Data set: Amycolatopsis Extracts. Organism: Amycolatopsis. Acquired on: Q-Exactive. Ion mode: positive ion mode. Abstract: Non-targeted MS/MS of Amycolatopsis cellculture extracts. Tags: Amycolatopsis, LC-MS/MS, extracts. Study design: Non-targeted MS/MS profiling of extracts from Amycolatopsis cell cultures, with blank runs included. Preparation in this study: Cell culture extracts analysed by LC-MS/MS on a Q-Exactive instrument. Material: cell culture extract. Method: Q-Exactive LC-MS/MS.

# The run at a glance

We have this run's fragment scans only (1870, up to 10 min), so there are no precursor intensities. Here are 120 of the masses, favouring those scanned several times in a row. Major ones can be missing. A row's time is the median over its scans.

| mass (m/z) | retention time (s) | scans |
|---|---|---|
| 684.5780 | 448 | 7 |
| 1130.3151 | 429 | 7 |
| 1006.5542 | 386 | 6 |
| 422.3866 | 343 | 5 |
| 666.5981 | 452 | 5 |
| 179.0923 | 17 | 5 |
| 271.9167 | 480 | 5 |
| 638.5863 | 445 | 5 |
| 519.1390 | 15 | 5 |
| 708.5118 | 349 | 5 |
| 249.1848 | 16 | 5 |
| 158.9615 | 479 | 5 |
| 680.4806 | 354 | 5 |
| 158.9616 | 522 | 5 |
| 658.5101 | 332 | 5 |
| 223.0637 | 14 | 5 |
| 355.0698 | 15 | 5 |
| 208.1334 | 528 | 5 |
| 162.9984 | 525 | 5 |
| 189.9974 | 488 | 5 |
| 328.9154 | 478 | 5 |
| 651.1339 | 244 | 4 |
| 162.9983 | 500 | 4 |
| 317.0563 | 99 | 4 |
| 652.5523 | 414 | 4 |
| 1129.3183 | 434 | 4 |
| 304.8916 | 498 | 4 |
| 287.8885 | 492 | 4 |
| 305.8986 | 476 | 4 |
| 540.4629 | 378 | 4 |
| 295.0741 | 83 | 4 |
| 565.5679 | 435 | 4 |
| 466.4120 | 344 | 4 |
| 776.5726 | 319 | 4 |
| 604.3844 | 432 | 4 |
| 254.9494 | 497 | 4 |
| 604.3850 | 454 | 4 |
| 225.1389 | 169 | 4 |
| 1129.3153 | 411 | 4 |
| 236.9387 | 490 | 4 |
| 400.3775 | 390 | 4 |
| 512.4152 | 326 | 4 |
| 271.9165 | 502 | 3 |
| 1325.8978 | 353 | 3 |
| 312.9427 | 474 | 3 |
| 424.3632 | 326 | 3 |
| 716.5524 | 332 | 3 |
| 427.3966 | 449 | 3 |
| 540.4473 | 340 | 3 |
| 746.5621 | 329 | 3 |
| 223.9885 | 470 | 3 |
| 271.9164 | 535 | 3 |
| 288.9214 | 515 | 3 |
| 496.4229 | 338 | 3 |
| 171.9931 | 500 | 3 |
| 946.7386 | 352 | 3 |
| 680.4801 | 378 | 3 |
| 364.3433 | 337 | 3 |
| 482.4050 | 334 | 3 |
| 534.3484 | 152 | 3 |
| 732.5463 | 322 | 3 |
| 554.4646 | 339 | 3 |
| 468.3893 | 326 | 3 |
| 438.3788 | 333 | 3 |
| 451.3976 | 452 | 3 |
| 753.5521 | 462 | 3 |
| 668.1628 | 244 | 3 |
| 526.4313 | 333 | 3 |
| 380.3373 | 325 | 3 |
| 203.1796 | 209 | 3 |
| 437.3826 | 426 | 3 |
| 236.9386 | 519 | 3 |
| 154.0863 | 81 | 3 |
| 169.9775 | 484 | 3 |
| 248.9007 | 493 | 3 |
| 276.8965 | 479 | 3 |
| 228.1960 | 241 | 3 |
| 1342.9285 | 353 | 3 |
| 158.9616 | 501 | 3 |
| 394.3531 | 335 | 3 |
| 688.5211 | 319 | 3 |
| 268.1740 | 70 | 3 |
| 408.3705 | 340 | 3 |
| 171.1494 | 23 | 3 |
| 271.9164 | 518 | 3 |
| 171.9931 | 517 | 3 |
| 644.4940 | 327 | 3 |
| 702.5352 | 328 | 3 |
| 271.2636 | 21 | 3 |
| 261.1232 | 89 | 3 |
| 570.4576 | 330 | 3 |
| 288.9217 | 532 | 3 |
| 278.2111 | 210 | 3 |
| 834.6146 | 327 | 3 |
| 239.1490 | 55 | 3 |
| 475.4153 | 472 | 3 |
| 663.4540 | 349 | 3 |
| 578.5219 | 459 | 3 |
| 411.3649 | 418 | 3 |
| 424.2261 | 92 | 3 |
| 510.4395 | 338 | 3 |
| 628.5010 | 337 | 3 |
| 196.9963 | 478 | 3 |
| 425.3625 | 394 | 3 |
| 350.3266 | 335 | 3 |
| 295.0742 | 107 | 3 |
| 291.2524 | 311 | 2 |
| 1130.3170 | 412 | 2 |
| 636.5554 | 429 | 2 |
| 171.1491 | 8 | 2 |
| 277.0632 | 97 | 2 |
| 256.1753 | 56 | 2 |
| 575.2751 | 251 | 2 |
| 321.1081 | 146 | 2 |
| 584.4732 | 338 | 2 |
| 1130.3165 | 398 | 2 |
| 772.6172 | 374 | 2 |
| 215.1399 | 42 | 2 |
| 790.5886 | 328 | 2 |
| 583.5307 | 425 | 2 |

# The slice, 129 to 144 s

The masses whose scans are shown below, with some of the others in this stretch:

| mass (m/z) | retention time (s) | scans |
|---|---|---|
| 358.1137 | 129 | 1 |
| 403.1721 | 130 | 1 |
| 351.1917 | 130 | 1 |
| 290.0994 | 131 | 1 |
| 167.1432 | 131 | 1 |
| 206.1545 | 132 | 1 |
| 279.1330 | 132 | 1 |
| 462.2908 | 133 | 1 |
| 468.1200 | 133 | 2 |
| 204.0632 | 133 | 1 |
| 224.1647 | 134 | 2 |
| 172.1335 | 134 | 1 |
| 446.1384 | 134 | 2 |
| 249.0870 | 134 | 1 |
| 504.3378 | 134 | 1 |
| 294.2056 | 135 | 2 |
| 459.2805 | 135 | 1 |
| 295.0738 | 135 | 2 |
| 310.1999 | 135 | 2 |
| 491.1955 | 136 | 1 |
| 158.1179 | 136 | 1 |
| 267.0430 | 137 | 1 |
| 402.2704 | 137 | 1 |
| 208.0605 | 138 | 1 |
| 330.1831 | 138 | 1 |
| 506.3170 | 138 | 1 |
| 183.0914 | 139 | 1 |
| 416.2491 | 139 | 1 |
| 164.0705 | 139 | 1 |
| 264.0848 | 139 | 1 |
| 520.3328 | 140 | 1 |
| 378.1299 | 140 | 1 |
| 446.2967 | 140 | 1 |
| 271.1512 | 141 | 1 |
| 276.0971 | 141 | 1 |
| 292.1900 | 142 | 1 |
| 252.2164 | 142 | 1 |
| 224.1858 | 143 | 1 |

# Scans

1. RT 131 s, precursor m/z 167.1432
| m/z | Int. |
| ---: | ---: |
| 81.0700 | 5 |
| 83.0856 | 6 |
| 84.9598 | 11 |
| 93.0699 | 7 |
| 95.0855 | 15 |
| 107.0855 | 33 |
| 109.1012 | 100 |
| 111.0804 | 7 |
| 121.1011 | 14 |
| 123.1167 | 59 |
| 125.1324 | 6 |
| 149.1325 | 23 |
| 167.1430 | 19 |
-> Ion C11H19O+, likely [M+H]+ of C11H18O; structure open. Estimated probability 0.76.
Structure candidates for C11H18O [M+H]+, most likely first: 2,6,6-Trimethyl-1-cyclohexene-1-acetaldehyde, CC1=C(CC=O)C(C)(C)CCC1: 39% | 3-(2,2,3-trimethylcyclopent-3-en-1-yl)propanal, CC1=CCC(CCC=O)C1(C)C: 6% | 1-[(1R,2S)-1,2,4-trimethylcyclohex-3-en-1-yl]ethanone, CC(=O)C1(C)CCC(C)=CC1C: 5% | 2-(3,5,5-trimethylcyclohex-2-en-1-yl)acetaldehyde, CC1=CC(CC=O)CC(C)(C)C1: 4% | CC(C)=CC1C(CC=O)C1(C)C: 4% | none of these: 42%

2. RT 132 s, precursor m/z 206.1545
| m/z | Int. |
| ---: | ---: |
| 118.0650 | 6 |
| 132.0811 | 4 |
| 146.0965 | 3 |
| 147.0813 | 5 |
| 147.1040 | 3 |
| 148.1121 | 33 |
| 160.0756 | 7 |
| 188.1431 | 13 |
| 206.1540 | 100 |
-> Ion formula C13H20NO+; adduct and structure open. Estimated probability 0.99.

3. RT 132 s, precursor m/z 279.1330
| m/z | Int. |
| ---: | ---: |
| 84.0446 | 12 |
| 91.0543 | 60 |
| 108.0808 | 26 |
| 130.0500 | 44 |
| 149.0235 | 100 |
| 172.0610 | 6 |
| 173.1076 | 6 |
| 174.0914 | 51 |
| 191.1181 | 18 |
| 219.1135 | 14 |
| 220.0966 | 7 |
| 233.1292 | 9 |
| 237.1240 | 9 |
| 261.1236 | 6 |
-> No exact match. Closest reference: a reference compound, CC(=O)NC(CCC(=O)O)C(=O)NCCc1ccc(O)cc1 ([M+H]+ 309.1445), shifted by -30.0106 (-CH2O). Ion C14H19N2O4+, neutral C14H18N2O4. The link is tentative.

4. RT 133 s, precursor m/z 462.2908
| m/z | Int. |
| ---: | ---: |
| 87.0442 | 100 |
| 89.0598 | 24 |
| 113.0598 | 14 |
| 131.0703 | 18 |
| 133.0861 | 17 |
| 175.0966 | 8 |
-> Ion C19H44NO11+, likely [M+NH4]+ of C19H40O11; structure open. Estimated probability 0.75. Likely class: Organooxygen compounds.
Structure candidates for C19H40O11 [M+NH4]+, most likely first: COC(O)COCCOCCOCCOCCOCCOCCOCCOCCO: 18% | OCCOCCOCCOCCOCCOCCOCCOCCOCCOCO: 5% | none of these: 77%

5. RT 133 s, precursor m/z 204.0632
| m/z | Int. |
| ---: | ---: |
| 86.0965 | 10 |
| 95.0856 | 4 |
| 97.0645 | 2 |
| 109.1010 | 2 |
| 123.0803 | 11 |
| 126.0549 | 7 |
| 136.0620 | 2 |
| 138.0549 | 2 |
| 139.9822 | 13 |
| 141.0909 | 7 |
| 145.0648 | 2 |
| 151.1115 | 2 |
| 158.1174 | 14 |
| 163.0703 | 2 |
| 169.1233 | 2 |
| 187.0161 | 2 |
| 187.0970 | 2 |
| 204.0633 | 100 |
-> Low-mass fragments fit 95.0856 C7H11+.

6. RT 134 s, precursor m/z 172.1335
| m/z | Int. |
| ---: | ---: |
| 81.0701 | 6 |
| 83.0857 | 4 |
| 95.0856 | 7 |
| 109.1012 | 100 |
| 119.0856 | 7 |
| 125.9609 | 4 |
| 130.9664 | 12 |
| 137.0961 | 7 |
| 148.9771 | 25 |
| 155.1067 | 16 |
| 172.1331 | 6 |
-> Neutral losses: NH3 to 155.1067. Ion C9H18NO2+, likely [M+NH4]+ of C9H14O2; structure open. Estimated probability 0.81.

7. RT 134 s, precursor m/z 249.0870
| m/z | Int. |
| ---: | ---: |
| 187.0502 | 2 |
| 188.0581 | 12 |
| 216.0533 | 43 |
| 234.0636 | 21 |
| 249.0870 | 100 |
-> Ion C12H13N2O4+, likely [M+H]+ of C12H12N2O4; structure open. Estimated probability 0.98.

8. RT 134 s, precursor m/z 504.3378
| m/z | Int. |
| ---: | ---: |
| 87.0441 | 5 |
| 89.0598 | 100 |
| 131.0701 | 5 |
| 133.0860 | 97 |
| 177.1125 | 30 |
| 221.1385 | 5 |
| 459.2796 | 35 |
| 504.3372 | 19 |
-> Neutral losses: C2H7N to 459.2796. [M+NH4]+ of C22H46O11; best candidate, uncertain: CCOCCOCCOCCOCCOCCOCCOCCOCCOCCOCCO. Estimated probability 0.64. Likely class: Organooxygen compounds.
Structure candidates for C22H46O11 [M+NH4]+, most likely first: CCOCCOCCOCCOCCOCCOCCOCCOCCOCCOCCO: 64% | OCCOCCOCCOCCOCCCCOCCOCCOCCOCCOCCO: 3% | none of these: 33%

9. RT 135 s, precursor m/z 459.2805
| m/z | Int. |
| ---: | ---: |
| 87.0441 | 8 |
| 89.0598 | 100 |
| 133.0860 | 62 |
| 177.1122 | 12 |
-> Best structure, with high confidence: decaethylene glycol, OCCOCCOCCOCCOCCOCCOCCOCCOCCOCCO (C20H42O11, [M+H]+). Estimated probability 0.92. Likely class: Organooxygen compounds.
Structure candidates for C20H42O11 [M+H]+, most likely first: decaethylene glycol, OCCOCCOCCOCCOCCOCCOCCOCCOCCOCCO: 92% | none of these: 8%

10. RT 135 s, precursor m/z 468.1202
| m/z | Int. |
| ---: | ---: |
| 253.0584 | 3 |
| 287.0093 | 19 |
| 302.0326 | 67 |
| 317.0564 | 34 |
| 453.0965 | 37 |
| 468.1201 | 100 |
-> Ion formula C21H23N3NaO6S+; adduct and structure open. Another ion of the same compound would help confirm this. Estimated probability 0.94.

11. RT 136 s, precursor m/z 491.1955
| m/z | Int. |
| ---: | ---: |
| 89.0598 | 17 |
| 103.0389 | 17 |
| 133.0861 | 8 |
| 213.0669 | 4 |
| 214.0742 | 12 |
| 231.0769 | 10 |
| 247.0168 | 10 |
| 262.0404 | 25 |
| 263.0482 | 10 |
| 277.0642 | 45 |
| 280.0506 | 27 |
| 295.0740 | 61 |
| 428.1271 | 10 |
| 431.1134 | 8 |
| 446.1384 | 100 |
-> Neutral losses: C2H7N to 446.1384. Low-mass fragments fit 133.0861 C6H13O3+, 103.0389 C4H7O3+, 89.0598 C4H9O2+.

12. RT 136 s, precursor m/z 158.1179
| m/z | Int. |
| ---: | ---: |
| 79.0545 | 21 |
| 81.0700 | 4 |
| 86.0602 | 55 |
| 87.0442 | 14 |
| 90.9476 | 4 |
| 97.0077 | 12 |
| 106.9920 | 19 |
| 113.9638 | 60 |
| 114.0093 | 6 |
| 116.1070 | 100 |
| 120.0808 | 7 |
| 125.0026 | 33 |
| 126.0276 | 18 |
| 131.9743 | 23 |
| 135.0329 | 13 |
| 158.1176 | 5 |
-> Neutral losses: C2H2O to 116.1070. Low-mass fragments fit 87.0442 C4H7O2+, 86.0602 C4H8NO+.

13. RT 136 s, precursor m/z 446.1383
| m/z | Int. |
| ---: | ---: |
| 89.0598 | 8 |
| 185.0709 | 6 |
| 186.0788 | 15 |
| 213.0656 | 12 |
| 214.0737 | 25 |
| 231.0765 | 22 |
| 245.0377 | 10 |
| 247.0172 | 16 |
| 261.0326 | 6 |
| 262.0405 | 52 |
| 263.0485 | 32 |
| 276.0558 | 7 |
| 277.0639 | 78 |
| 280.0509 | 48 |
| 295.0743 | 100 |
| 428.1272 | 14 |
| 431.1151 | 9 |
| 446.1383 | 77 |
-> Ion formula C21H24N3O6S+; adduct and structure open. Estimated probability 0.96.

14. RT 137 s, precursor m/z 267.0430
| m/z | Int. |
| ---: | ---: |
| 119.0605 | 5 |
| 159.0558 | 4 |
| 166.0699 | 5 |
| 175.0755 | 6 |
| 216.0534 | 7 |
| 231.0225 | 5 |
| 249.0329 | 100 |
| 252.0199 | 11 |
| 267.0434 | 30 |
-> Ion C11H11N2O4S+, likely [M+H]+ of C11H10N2O4S; structure open. Estimated probability 0.90.
Structure candidates for C11H10N2O4S [M+H]+, most likely first: macrophilone E, O=C1C2=C(C(=O)c3c(CO)c[nH]c31)[S+]([O-])CCN2: 32% | 2-(dimethylamino)-5-isothiocyanatoterephthalic acid, CN(C)c1cc(C(=O)O)c(N=C=S)cc1C(=O)O: 7% | none of these: 61%

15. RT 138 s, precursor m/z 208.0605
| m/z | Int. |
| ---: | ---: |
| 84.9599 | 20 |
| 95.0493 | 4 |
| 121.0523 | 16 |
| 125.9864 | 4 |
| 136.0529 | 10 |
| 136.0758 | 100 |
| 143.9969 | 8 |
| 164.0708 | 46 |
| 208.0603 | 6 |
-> Neutral losses: CO2 to 164.0708. Ion C10H10NO4+, likely [M+H]+ of C10H9NO4; structure open. Estimated probability 0.74.

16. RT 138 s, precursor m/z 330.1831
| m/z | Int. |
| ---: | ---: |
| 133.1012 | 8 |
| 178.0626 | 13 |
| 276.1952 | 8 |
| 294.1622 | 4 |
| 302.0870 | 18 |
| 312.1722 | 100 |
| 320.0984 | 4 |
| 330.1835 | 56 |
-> Neutral losses: H2O to 312.1722. Low-mass fragments fit 133.1012 C10H13+. Ranked ion formulas (unconfirmed): C17H29ClNO3+, score 0.09; C18H29KNO2+, score 0.08.

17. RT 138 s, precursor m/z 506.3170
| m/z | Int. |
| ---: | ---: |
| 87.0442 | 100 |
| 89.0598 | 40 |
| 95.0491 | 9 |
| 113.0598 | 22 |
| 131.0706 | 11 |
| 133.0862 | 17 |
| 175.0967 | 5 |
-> Best ion formula, uncertain: C21H48NO12+. Estimated probability 0.69. Likely class: Organooxygen compounds.
Structure candidates for C21H44O12 [M+NH4]+, most likely first: OCCOCCOCC(COCCOCCO)(COCCOCCO)COCCOCCO: 10% | COC(O)COCCOCCOCCOCCOCCOCCOCCOCCOCCO: 5% | none of these: 85%

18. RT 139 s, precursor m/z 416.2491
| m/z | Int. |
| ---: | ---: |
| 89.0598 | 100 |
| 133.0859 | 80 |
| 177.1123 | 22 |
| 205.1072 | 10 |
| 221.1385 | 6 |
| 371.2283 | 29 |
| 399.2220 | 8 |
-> Ion C17H38NO10+, likely [M+NH4]+ of C17H34O10; structure open. Estimated probability 0.93.
Structure candidates for C17H34O10 [M+NH4]+, most likely first: O=COCCOCCOCCOCCOCCOCCOCCOCCO (in silico): 20% | none of these: 80%

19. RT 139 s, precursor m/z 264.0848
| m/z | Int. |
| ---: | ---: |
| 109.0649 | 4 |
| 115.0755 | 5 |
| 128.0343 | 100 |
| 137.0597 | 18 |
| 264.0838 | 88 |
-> Ion C11H15NNaO5+, likely [M+Na]+ of C11H15NO5; structure open. Estimated probability 0.86. Likely class: Carboxylic acids and derivatives.
Structure candidates for C11H15NO5 [M+Na]+, most likely first: COc1cc(CNC(CO)C(=O)O)ccc1O: 16% | O=C(O)C(CO)NCCc1c(O)cccc1O: 3% | O=C(O)C(CO)NCCc1ccc(O)c(O)c1 (in silico): 3% | none of these: 78%

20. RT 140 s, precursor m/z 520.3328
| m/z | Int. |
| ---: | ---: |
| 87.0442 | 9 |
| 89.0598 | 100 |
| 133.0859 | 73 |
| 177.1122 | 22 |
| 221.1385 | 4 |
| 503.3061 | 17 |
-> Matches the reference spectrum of undecaethylene glycol. Formula C22H46O12, ion [M+NH4]+, structure OCCOCCOCCOCCOCCOCCOCCOCCOCCOCCOCCO. Class: Organic oxygen compounds > Organooxygen compounds.

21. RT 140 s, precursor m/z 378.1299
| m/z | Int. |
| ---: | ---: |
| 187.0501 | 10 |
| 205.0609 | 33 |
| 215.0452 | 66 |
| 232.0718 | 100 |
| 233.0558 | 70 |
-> Ion C17H20N3O7+, likely [M+H]+ of C17H19N3O7; structure open. Estimated probability 0.95. Likely class: Pyridines and derivatives.
Structure candidates for C17H19N3O7 [M+H]+, most likely first: Cyanogriside F, CC1OC(Oc2cc(C=NO)nc(-c3ccccn3)c2O)C(O)C(O)C1O: 12% | none of these: 88%

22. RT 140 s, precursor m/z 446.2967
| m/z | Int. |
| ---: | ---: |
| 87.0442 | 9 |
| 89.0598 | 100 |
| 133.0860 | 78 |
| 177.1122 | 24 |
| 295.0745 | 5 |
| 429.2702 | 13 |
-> Ion C19H44NO10+, likely [M+NH4]+ of C19H40O10; structure open. Estimated probability 0.98. Likely class: Organooxygen compounds.
Structure candidates for C19H40O10 [M+NH4]+, most likely first: CC(O)COCCOCCOCCOCCOCCOCCOCCOCCO: 27% | CC(CO)OCCOCCOCCOCCOCCOCCOCCOCCO (in silico): 9% | nonaethylene glycol monomethyl ether, COCCOCCOCCOCCOCCOCCOCCOCCOCCO: 7% | OCCCOCCOCCOCCOCCOCCOCCOCCOCCO (in silico): 4% | none of these: 53%

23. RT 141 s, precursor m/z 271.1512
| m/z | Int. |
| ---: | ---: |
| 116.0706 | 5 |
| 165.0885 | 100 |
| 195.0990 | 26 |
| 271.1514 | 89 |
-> No annotation.

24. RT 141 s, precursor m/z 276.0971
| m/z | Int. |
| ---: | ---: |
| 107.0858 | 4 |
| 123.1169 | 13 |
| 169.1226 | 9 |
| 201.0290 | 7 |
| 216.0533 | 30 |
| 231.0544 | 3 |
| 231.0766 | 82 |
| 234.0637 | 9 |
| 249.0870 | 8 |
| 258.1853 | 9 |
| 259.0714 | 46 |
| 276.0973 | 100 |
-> Neutral losses: NH3 to 259.0714, CH3NO to 231.0766. Ranked ion formulas (unconfirmed): C13H14N3O4+, score 0.87. Top candidate: [M+H]+ of C13H13N3O4.

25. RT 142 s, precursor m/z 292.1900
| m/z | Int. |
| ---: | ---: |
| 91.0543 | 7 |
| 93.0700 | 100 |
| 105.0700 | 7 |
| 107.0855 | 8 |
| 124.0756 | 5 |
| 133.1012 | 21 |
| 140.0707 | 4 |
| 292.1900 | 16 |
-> Ion formula C17H26NO3+; adduct and structure open. Estimated probability 0.90.

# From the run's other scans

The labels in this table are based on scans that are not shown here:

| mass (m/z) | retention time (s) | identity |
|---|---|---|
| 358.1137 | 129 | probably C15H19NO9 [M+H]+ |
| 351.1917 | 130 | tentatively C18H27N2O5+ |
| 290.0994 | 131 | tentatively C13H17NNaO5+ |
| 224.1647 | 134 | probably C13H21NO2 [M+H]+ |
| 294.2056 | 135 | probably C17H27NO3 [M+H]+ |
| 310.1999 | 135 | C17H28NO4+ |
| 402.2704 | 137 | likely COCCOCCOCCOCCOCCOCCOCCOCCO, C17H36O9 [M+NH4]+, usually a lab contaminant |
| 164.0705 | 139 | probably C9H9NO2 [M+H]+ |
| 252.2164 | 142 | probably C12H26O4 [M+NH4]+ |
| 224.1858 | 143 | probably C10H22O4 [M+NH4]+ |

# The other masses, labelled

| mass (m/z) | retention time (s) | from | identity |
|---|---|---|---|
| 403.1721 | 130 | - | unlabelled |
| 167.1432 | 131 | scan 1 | probably C11H18O [M+H]+ |
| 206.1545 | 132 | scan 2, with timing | probably [M+H-H2O]+ of the molecule that gives 224.1647 (C13H21NO2) |
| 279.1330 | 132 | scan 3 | probably C14H18N2O4 [M+H]+ |
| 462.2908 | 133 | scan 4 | probably C19H40O11 [M+NH4]+, in a PEG-type series, so probably a contaminant |
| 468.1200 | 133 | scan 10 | probably C21H23N3NaO6S+ |
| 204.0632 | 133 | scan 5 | unlabelled |
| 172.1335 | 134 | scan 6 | probably C9H14O2 [M+NH4]+ |
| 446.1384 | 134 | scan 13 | C21H24N3O6S+ |
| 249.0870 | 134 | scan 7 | probably C12H12N2O4 [M+H]+ |
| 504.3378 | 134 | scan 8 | tentatively CCOCCOCCOCCOCCOCCOCCOCCOCCOCCOCCO, C22H46O11 [M+NH4]+, usually a lab contaminant |
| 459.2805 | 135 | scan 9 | decaethylene glycol, C20H42O11 [M+H]+, usually a lab contaminant |
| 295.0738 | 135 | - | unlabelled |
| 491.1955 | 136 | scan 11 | unlabelled |
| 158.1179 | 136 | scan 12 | unlabelled |
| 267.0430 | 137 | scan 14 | probably C11H10N2O4S [M+H]+ |
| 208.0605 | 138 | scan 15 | probably C10H9NO4 [M+H]+ |
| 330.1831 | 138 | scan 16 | unlabelled |
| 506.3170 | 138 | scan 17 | tentatively C21H48NO12+, in a PEG-type series, so probably a contaminant |
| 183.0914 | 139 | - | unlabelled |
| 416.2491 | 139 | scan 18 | probably C17H34O10 [M+NH4]+ |
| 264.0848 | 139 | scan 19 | probably C11H15NO5 [M+Na]+ |
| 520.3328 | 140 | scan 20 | putatively undecaethylene glycol, C22H46O12 [M+NH4]+, usually a lab contaminant |
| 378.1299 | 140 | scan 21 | probably C17H19N3O7 [M+H]+ |
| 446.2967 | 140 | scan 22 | probably C19H40O10 [M+NH4]+, in a PEG-type series, so probably a contaminant |
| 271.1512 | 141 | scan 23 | unlabelled |
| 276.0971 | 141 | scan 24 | unlabelled |
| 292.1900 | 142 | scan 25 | C17H26NO3+ |

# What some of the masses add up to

- At 134 s, 2 masses probably come from one molecule, C13H21NO2: 224.1647 [M+H]+ and 206.1545 [M+H-H2O]+.